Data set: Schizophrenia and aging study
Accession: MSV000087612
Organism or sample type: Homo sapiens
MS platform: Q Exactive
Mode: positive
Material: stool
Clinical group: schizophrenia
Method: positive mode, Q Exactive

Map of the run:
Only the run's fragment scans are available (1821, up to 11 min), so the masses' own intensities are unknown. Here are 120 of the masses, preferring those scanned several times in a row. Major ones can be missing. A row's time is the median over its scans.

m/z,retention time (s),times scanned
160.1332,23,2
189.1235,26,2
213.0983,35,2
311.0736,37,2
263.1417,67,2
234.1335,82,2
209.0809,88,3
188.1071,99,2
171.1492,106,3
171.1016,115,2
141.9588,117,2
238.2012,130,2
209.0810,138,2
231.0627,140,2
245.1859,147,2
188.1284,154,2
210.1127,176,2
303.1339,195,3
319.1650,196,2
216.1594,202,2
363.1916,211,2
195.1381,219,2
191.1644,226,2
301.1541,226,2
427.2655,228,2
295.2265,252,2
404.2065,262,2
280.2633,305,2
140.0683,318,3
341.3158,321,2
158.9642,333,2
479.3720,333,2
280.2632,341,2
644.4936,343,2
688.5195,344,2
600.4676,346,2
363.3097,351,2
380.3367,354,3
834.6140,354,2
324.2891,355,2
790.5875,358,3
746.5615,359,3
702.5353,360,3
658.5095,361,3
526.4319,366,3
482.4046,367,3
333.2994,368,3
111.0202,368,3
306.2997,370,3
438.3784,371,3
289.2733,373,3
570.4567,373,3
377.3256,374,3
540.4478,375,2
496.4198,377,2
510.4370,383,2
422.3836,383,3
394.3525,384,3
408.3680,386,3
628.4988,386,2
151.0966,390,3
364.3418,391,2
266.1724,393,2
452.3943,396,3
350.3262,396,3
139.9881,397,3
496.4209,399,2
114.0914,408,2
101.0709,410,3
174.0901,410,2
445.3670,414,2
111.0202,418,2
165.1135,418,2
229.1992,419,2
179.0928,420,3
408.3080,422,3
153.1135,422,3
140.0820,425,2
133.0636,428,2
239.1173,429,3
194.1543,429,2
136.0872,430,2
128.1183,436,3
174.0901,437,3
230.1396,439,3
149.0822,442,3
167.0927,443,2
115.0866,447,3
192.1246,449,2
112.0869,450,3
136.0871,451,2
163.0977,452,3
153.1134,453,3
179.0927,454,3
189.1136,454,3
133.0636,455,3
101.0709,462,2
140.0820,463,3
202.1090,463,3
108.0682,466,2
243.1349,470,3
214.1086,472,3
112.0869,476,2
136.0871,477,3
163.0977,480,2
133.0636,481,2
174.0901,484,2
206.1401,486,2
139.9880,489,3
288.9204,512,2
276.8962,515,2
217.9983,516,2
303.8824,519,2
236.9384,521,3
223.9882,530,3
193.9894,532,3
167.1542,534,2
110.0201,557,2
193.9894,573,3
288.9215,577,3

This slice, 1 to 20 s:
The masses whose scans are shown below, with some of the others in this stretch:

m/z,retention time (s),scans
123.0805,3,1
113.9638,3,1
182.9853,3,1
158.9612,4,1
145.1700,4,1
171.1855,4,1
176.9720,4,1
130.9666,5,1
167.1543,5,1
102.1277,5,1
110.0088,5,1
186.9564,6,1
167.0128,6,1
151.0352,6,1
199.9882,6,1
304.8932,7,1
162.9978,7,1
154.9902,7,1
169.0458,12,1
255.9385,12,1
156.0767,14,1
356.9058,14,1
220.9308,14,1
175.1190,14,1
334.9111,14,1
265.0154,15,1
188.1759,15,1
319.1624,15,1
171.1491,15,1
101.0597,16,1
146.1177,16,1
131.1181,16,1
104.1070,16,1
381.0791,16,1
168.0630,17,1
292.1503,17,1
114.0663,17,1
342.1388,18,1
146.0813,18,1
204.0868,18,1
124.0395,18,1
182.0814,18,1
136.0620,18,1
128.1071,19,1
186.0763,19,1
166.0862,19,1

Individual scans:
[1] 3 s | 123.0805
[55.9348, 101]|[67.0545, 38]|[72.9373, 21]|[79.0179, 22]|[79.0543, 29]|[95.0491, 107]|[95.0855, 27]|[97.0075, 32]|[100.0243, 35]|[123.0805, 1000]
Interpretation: Ion C8H11O+, likely [M+H]+ of C8H10O; structure open. Confidence 0.95.
Possible structures for C8H10O [M+H]+ (probability): 4-Ethylphenol, CCc1ccc(O)cc1, p=12% | 2-Ethylphenol, CCc1ccccc1O, p=7% | 3-Ethylphenol, CCc1cccc(O)c1, p=6% | 2-Phenylethanol, OCCc1ccccc1, p=3% | 1-Phenylethanol, CC(O)c1ccccc1, p=3% | none of these, p=69%
Peaks: 67.0545 = C5H7+ (loss of C3H4O) | 79.0179 = C5H3O+ (loss of C3H8) | 79.0543 = C6H7+ (loss of C2H4O) | 95.0491 = C6H7O+ (loss of C2H4) | 95.0855 = C7H11+ (loss of CO) | 123.0805 = C8H11O+ (precursor)

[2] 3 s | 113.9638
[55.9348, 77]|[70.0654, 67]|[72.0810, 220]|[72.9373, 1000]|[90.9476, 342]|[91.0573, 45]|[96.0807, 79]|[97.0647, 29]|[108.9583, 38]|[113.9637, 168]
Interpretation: Probably not a sample metabolite as such: iron adduct ion, FeC2H4NO+. Confidence 0.97.

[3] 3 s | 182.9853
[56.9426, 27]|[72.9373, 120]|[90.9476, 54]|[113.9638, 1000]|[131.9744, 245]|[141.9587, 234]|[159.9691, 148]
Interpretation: Likely inorganic or metal-containing ion. Confidence 0.80.

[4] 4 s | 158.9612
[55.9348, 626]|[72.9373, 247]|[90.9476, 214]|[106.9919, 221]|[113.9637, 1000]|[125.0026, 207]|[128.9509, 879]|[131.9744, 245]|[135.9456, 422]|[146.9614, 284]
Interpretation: Likely inorganic or metal-containing ion. Confidence 0.80.

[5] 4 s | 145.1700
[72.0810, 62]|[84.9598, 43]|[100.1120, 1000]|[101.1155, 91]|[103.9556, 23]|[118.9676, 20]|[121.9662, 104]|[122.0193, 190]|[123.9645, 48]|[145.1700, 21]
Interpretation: Ion C8H21N2+, likely [M+H]+ of C8H20N2; structure open. Confidence 0.92.
Possible structures for C8H20N2 [M+H]+ (probability): N,N'-diethylbutane-1,4-diamine, CCNCCCCNCC, p=17% | none of these, p=83%
Peaks: 72.0810 = C4H10N+ (loss of C4H11N) | 100.1120 = C6H14N+ (loss of C2H7N) | 145.1700 = C8H21N2+ (precursor)

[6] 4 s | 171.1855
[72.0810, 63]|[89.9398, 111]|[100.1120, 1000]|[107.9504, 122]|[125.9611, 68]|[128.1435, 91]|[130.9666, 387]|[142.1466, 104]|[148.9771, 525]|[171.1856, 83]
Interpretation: Composition C10H23N2+; not identified further. This scan alone may not settle the call. Much of the strong signal is not assigned to this ion.

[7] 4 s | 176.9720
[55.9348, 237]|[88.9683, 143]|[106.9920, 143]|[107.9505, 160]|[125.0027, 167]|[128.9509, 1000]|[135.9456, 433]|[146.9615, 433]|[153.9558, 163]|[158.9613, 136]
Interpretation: Likely inorganic or metal-containing ion. Confidence 0.80.

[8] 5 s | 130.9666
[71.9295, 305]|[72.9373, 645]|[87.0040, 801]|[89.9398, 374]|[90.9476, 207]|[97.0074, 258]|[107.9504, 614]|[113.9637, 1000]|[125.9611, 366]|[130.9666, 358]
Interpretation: Probably not a sample metabolite as such: iron adduct ion, FeC2H5NO2+. Confidence 0.97.

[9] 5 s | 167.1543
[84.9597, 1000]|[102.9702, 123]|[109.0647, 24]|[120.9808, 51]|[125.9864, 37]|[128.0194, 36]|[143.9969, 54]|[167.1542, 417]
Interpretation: Ion formula probably C10H19N2+. The call may need more than this one scan. Much of the strong signal is not assigned to this ion.

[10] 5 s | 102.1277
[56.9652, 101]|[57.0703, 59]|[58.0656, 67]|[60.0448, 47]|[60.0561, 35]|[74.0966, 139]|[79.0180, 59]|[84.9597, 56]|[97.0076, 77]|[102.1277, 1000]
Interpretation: Ion C6H16N+, likely [M+H]+ of C6H15N; structure open.

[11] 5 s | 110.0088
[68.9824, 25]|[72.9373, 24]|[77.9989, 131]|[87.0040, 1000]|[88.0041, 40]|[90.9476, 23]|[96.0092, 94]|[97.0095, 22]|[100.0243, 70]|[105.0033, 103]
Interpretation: Probably not a sample metabolite as such: magnesium adduct ion, MgC3H4NO2+. Confidence 0.94.

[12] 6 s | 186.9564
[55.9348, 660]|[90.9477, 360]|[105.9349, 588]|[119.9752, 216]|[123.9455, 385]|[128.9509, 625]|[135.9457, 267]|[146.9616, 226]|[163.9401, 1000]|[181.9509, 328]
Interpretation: Likely inorganic or metal-containing ion. Confidence 0.80.

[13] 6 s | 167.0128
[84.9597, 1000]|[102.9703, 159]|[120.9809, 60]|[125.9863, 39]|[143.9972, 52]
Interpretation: Likely inorganic or metal-containing ion. Confidence 0.80.

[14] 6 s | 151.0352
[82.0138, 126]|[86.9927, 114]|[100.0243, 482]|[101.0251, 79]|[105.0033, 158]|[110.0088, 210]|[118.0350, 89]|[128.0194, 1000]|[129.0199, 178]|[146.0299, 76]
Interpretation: Probably not a sample metabolite as such: magnesium adduct ion, MgC5H7N2O2+. Confidence 0.79.

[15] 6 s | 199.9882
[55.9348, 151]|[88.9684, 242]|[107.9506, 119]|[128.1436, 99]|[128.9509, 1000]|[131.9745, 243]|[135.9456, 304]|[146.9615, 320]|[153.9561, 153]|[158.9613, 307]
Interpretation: Likely inorganic or metal-containing ion. Confidence 0.80.

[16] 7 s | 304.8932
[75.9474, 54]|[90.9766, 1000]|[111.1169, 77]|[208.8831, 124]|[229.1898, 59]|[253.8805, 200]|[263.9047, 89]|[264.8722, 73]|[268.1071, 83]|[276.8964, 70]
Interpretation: Likely inorganic or metal-containing ion. Confidence 0.80.

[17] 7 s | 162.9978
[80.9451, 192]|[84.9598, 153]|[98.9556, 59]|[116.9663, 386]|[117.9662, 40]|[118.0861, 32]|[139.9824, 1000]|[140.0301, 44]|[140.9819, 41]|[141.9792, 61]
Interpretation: Likely inorganic or metal-containing ion. Confidence 0.80.

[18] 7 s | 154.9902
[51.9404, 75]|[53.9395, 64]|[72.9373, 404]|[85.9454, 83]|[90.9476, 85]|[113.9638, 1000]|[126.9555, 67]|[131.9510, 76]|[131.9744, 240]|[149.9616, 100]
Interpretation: Likely inorganic or metal-containing ion. Confidence 0.80.

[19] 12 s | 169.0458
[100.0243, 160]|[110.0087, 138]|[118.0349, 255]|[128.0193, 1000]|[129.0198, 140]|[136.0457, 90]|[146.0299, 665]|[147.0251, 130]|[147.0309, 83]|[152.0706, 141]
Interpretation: Probably not a sample metabolite as such: magnesium adduct ion, MgC5H9N2O3+. This scan alone may not settle the call. Confidence 0.91.

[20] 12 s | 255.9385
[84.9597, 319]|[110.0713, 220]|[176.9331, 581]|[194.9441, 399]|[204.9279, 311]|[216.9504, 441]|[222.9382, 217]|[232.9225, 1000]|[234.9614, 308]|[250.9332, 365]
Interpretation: Likely inorganic or metal-containing ion. Confidence 0.80.

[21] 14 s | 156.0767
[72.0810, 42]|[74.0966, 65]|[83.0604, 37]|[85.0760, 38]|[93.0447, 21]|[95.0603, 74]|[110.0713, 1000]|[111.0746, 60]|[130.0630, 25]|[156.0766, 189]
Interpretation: Composition C6H10N3O2+; not identified further. Confidence 1.00.
Peaks: 72.0810 = C4H10N+ (loss of C2N2O2) | 95.0603 = C5H7N2+ (loss of CH3NO2) | 110.0713 = C5H8N3+ (loss of CH2O2) | 156.0766 = C6H10N3O2+ (precursor)

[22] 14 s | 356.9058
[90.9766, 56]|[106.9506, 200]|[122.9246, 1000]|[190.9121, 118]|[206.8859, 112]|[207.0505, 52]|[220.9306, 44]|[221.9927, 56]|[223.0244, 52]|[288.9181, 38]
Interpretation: Likely inorganic or metal-containing ion. Confidence 0.80.

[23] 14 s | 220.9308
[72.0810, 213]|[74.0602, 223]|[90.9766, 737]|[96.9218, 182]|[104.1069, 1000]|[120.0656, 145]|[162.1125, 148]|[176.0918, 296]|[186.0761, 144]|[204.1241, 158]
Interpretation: No annotation.

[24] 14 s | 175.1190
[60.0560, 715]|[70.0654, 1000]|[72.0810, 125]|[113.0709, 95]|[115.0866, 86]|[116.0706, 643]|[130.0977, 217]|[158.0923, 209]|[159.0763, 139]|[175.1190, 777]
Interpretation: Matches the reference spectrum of Arginine. Formula C6H14N4O2, ion [M+H]+, structure C(CNC(=N)N)CC(N)C(=O)O.
Peaks: 70.0654 = C4H8N+ (loss of C2H7N3O2) | 72.0810 = C4H10N+ (loss of C2H5N3O2) | 113.0709 = C5H9N2O+ (loss of CH6N2O) | 115.0866 = C5H11N2O+ (loss of CH4N2O) | 116.0706 = C5H10NO2+ (*CCCC(N)C(=O)O) | 130.0977 = C5H12N3O+ (loss of CH3NO) | 158.0923 = C6H12N3O2+ (loss of NH3) | 175.1190 = C6H15N4O2+ (precursor)

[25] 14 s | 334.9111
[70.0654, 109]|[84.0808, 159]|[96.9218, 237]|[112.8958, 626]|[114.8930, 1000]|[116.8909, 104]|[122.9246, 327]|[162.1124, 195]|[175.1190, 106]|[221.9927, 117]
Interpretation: Likely inorganic or metal-containing ion. This scan alone may not settle the call. Confidence 0.78.

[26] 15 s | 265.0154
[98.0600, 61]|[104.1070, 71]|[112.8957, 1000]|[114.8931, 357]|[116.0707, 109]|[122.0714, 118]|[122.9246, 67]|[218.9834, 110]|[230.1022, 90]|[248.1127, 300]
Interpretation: Probably not a sample metabolite as such: calcium adduct ion, CaC12H10O3Na+. This scan alone may not settle the call. Confidence 0.72.

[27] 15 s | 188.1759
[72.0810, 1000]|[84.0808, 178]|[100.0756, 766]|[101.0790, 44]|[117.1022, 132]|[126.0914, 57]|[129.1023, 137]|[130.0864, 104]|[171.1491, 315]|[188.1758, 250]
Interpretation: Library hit: N1-Acetylspermidine; C9H21N3O; [M+H]+; CC(=O)NCCCNCCCCN.
Peaks: 72.0810 = C4H10N+ (*CCCCN) | 84.0808 = C5H10N+ (loss of C4H12N2O) | 100.0756 = C5H10NO+ (*CCCNC(C)=O) | 117.1022 = C5H13N2O+ (*NCCCNC(C)=O) | 129.1023 = C6H13N2O+ (*CNCCCNC(C)=O) | 171.1491 = C9H19N2O+ (loss of NH3) | 188.1758 = C9H22N3O+ (precursor)

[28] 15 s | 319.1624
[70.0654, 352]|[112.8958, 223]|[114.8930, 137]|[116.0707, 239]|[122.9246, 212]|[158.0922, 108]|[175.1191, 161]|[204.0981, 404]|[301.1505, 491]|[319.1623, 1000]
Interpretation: Ion C12H23N4O6+, likely [M+H]+ of C12H22N4O6; structure open. Confidence 0.72.
Peaks: 70.0654 = C4H8N+ | 116.0707 = C5H10NO2+ | 158.0922 = C6H12N3O2+ (loss of C6H11NO4) | 175.1191 = C6H15N4O2+ (loss of C6H8O4) | 204.0981 = C7H14N3O4+ (loss of C5H9NO2) | 301.1505 = C12H21N4O5+ (loss of H2O) | 319.1623 = C12H23N4O6+ (precursor)

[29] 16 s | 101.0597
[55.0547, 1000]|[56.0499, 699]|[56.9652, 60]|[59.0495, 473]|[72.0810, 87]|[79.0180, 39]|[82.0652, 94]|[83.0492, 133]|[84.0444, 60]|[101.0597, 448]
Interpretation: Ion C5H9O2+, likely [M+H]+ of C5H8O2; structure open. Confidence 0.98.
Possible structures for C5H8O2 [M+H]+ (probability): 5-valerolactone, O=C1CCCCO1, p=25% | 4-pentenoic acid, C=CCCC(=O)O, p=5% | Gamma-Valerolactone, CC1CCC(=O)O1, p=5% | Glutaraldehyde, O=CCCCC=O, p=3% | none of these, p=62%
Peaks: 55.0547 = C4H7+ (loss of CH2O2) | 59.0495 = C3H7O+ (loss of C2H2O) | 83.0492 = C5H7O+ (loss of H2O) | 101.0597 = C5H9O2+ (precursor)

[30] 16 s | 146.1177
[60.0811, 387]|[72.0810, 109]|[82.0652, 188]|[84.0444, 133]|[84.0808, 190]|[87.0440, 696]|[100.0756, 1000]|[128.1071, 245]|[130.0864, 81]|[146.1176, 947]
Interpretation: Composition C7H16NO2+; not identified further. Confidence 1.00.
Possible structures for C7H16NO2 [M]+ (probability): Acetylcholine, CC(=O)OCC[N+](C)(C)C, p=40% | Deoxycarnitine, C[N+](C)(C)CCCC(=O)O, p=13% | none of these, p=47%
Peaks: 60.0811 = C3H10N+ (loss of C4H6O2) | 72.0810 = C4H10N+ (loss of C3H6O2) | 82.0652 = C5H8N+ | 84.0444 = C4H6NO+ | 84.0808 = C5H10N+ (loss of C2H6O2) | 87.0440 = C4H7O2+ (loss of C3H9N) | 100.0756 = C5H10NO+ (loss of C2H6O) | 128.1071 = C7H14NO+ (loss of H2O) | 130.0864 = C6H12NO2+ (loss of CH4) | 146.1176 = C7H16NO2+ (precursor)

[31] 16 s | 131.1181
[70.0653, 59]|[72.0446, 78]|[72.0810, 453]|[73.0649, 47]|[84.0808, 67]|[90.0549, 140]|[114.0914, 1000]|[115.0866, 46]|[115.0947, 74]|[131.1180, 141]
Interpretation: [M+H]+ of N-acetylputrescine (C6H14N2O); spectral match. CC(=O)NCCCCN.
Peaks: 72.0446 = C3H6NO+ (loss of C3H9N) | 72.0810 = C4H10N+ (*CCCCN) | 84.0808 = C5H10N+ (loss of CH5NO) | 114.0914 = C6H12NO+ (loss of NH3) | 115.0866 = C5H11N2O+ (loss of CH4) | 131.1180 = C6H15N2O+ (precursor)

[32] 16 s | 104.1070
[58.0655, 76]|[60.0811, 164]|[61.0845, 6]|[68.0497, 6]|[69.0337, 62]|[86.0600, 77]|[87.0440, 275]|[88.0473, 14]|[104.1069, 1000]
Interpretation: Composition C5H14NO+; not identified further.

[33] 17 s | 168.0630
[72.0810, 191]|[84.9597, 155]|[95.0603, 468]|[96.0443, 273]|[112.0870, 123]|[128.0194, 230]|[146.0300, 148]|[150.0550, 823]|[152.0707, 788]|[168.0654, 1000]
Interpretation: By mass alone: 96.0443 C5H6NO+, 95.0603 C5H7N2+, 72.0810 C4H10N+.

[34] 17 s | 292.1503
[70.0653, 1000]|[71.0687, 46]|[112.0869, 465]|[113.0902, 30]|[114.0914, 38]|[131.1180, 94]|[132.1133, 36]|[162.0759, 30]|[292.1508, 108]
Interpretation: Ion formula probably C11H22N3O6+. This ion alone may not settle the call. Confidence 0.71.
Peaks: 70.0653 = C4H8N+ | 112.0869 = C5H10N3+ (loss of C6H12O6) | 131.1180 = C6H15N2O+ (loss of C5H7NO5) | 292.1508 = C11H22N3O6+ (precursor)

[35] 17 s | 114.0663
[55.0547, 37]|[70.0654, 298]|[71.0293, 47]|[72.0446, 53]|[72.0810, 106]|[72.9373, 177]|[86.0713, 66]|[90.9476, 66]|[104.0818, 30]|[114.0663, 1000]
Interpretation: Composition C4H8N3O+; not identified further.

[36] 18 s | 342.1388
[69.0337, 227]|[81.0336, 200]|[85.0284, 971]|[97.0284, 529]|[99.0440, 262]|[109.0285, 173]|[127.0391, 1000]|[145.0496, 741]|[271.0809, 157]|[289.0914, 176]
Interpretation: Ion C12H24NO10+, likely [M+NH4]+ of C12H20O10; structure open. Confidence 0.96.
Peaks: 69.0337 = C4H5O+ | 81.0336 = C5H5O+ | 85.0284 = C4H5O2+ | 97.0284 = C5H5O2+ | 99.0440 = C5H7O2+ | 109.0285 = C6H5O2+ | 127.0391 = C6H7O3+ | 145.0496 = C6H9O4+ (loss of C6H15NO6) | 271.0809 = C12H15O7+ | 289.0914 = C12H17O8+ (loss of 2 H2O + NH3)

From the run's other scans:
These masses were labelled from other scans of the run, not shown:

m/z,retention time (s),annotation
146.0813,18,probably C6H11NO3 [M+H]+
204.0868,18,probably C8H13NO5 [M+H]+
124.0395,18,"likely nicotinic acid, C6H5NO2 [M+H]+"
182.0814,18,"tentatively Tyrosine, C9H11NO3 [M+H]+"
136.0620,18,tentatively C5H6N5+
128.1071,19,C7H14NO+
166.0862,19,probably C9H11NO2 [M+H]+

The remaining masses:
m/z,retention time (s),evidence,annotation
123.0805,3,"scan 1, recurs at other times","probably C8H10O [M+H]+ (perhaps background, or a peak's tail)"
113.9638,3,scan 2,probably an iron adduct ion
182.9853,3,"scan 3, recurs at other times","probably an inorganic or metal-containing ion (perhaps background, or a peak's tail)"
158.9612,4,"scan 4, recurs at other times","probably an inorganic or metal-containing ion (perhaps background, or a peak's tail)"
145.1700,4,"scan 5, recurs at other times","probably C8H20N2 [M+H]+ (perhaps background, or a peak's tail)"
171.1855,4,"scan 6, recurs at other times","probably C10H23N2+ (the spectrum may be mixed) (perhaps background, or a peak's tail)"
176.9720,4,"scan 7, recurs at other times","probably an inorganic or metal-containing ion (perhaps background, or a peak's tail)"
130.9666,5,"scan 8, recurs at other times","probably an iron adduct ion (perhaps background, or a peak's tail)"
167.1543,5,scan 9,tentatively C10H19N2+ (the spectrum may be mixed)
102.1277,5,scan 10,probably C6H15N [M+H]+
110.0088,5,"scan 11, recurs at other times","probably a magnesium adduct ion (perhaps background, or a peak's tail)"
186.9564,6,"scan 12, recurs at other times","probably an inorganic or metal-containing ion (perhaps background, or a peak's tail)"
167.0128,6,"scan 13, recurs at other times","probably an inorganic or metal-containing ion (perhaps background, or a peak's tail)"
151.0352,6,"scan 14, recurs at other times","probably a magnesium adduct ion (perhaps background, or a peak's tail)"
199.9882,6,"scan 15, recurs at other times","probably an inorganic or metal-containing ion (perhaps background, or a peak's tail)"
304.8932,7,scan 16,probably an inorganic or metal-containing ion
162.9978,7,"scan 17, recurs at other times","probably an inorganic or metal-containing ion (perhaps background, or a peak's tail)"
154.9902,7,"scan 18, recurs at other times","probably an inorganic or metal-containing ion (perhaps background, or a peak's tail)"
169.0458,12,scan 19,probably a magnesium adduct ion
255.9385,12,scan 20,probably an inorganic or metal-containing ion
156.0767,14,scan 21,C6H10N3O2+
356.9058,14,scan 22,probably an inorganic or metal-containing ion
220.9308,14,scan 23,no label
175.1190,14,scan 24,"putatively Arginine, C6H14N4O2 [M+H]+"
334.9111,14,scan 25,probably an inorganic or metal-containing ion
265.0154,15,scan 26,probably a calcium adduct ion
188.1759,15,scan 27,"putatively N1-Acetylspermidine, C9H21N3O [M+H]+"
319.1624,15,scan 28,probably C12H22N4O6 [M+H]+
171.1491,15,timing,probably [M+H-NH3]+ of the molecule that gives 188.1759 (putatively N1-Acetylspermidine)
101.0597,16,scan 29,probably C5H8O2 [M+H]+
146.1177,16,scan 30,C7H16NO2+
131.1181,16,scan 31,"putatively N-acetylputrescine, C6H14N2O [M+H]+"
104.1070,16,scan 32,probably C5H14NO+
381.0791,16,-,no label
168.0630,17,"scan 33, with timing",probably [M+Na]+ of the molecule that gives 146.0813 (C6H11NO3)
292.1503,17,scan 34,tentatively C11H22N3O6+
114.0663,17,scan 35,probably C4H8N3O+
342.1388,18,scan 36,probably C12H20O10 [M+NH4]+
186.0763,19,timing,probably [M+H-H2O]+ of the molecule that gives 204.0868 (C8H13NO5)

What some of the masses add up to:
- At 15 s, 2 masses probably come from one molecule, putatively N1-Acetylspermidine (C9H21N3O): 188.1759 [M+H]+ and 171.1491 [M+H-NH3]+.
- At 18 s, 2 masses probably come from one molecule, C6H11NO3: 146.0813 [M+H]+ and 168.0630 [M+Na]+.
- At 18 s, 2 masses probably come from one molecule, C8H13NO5: 204.0868 [M+H]+ and 186.0763 [M+H-H2O]+.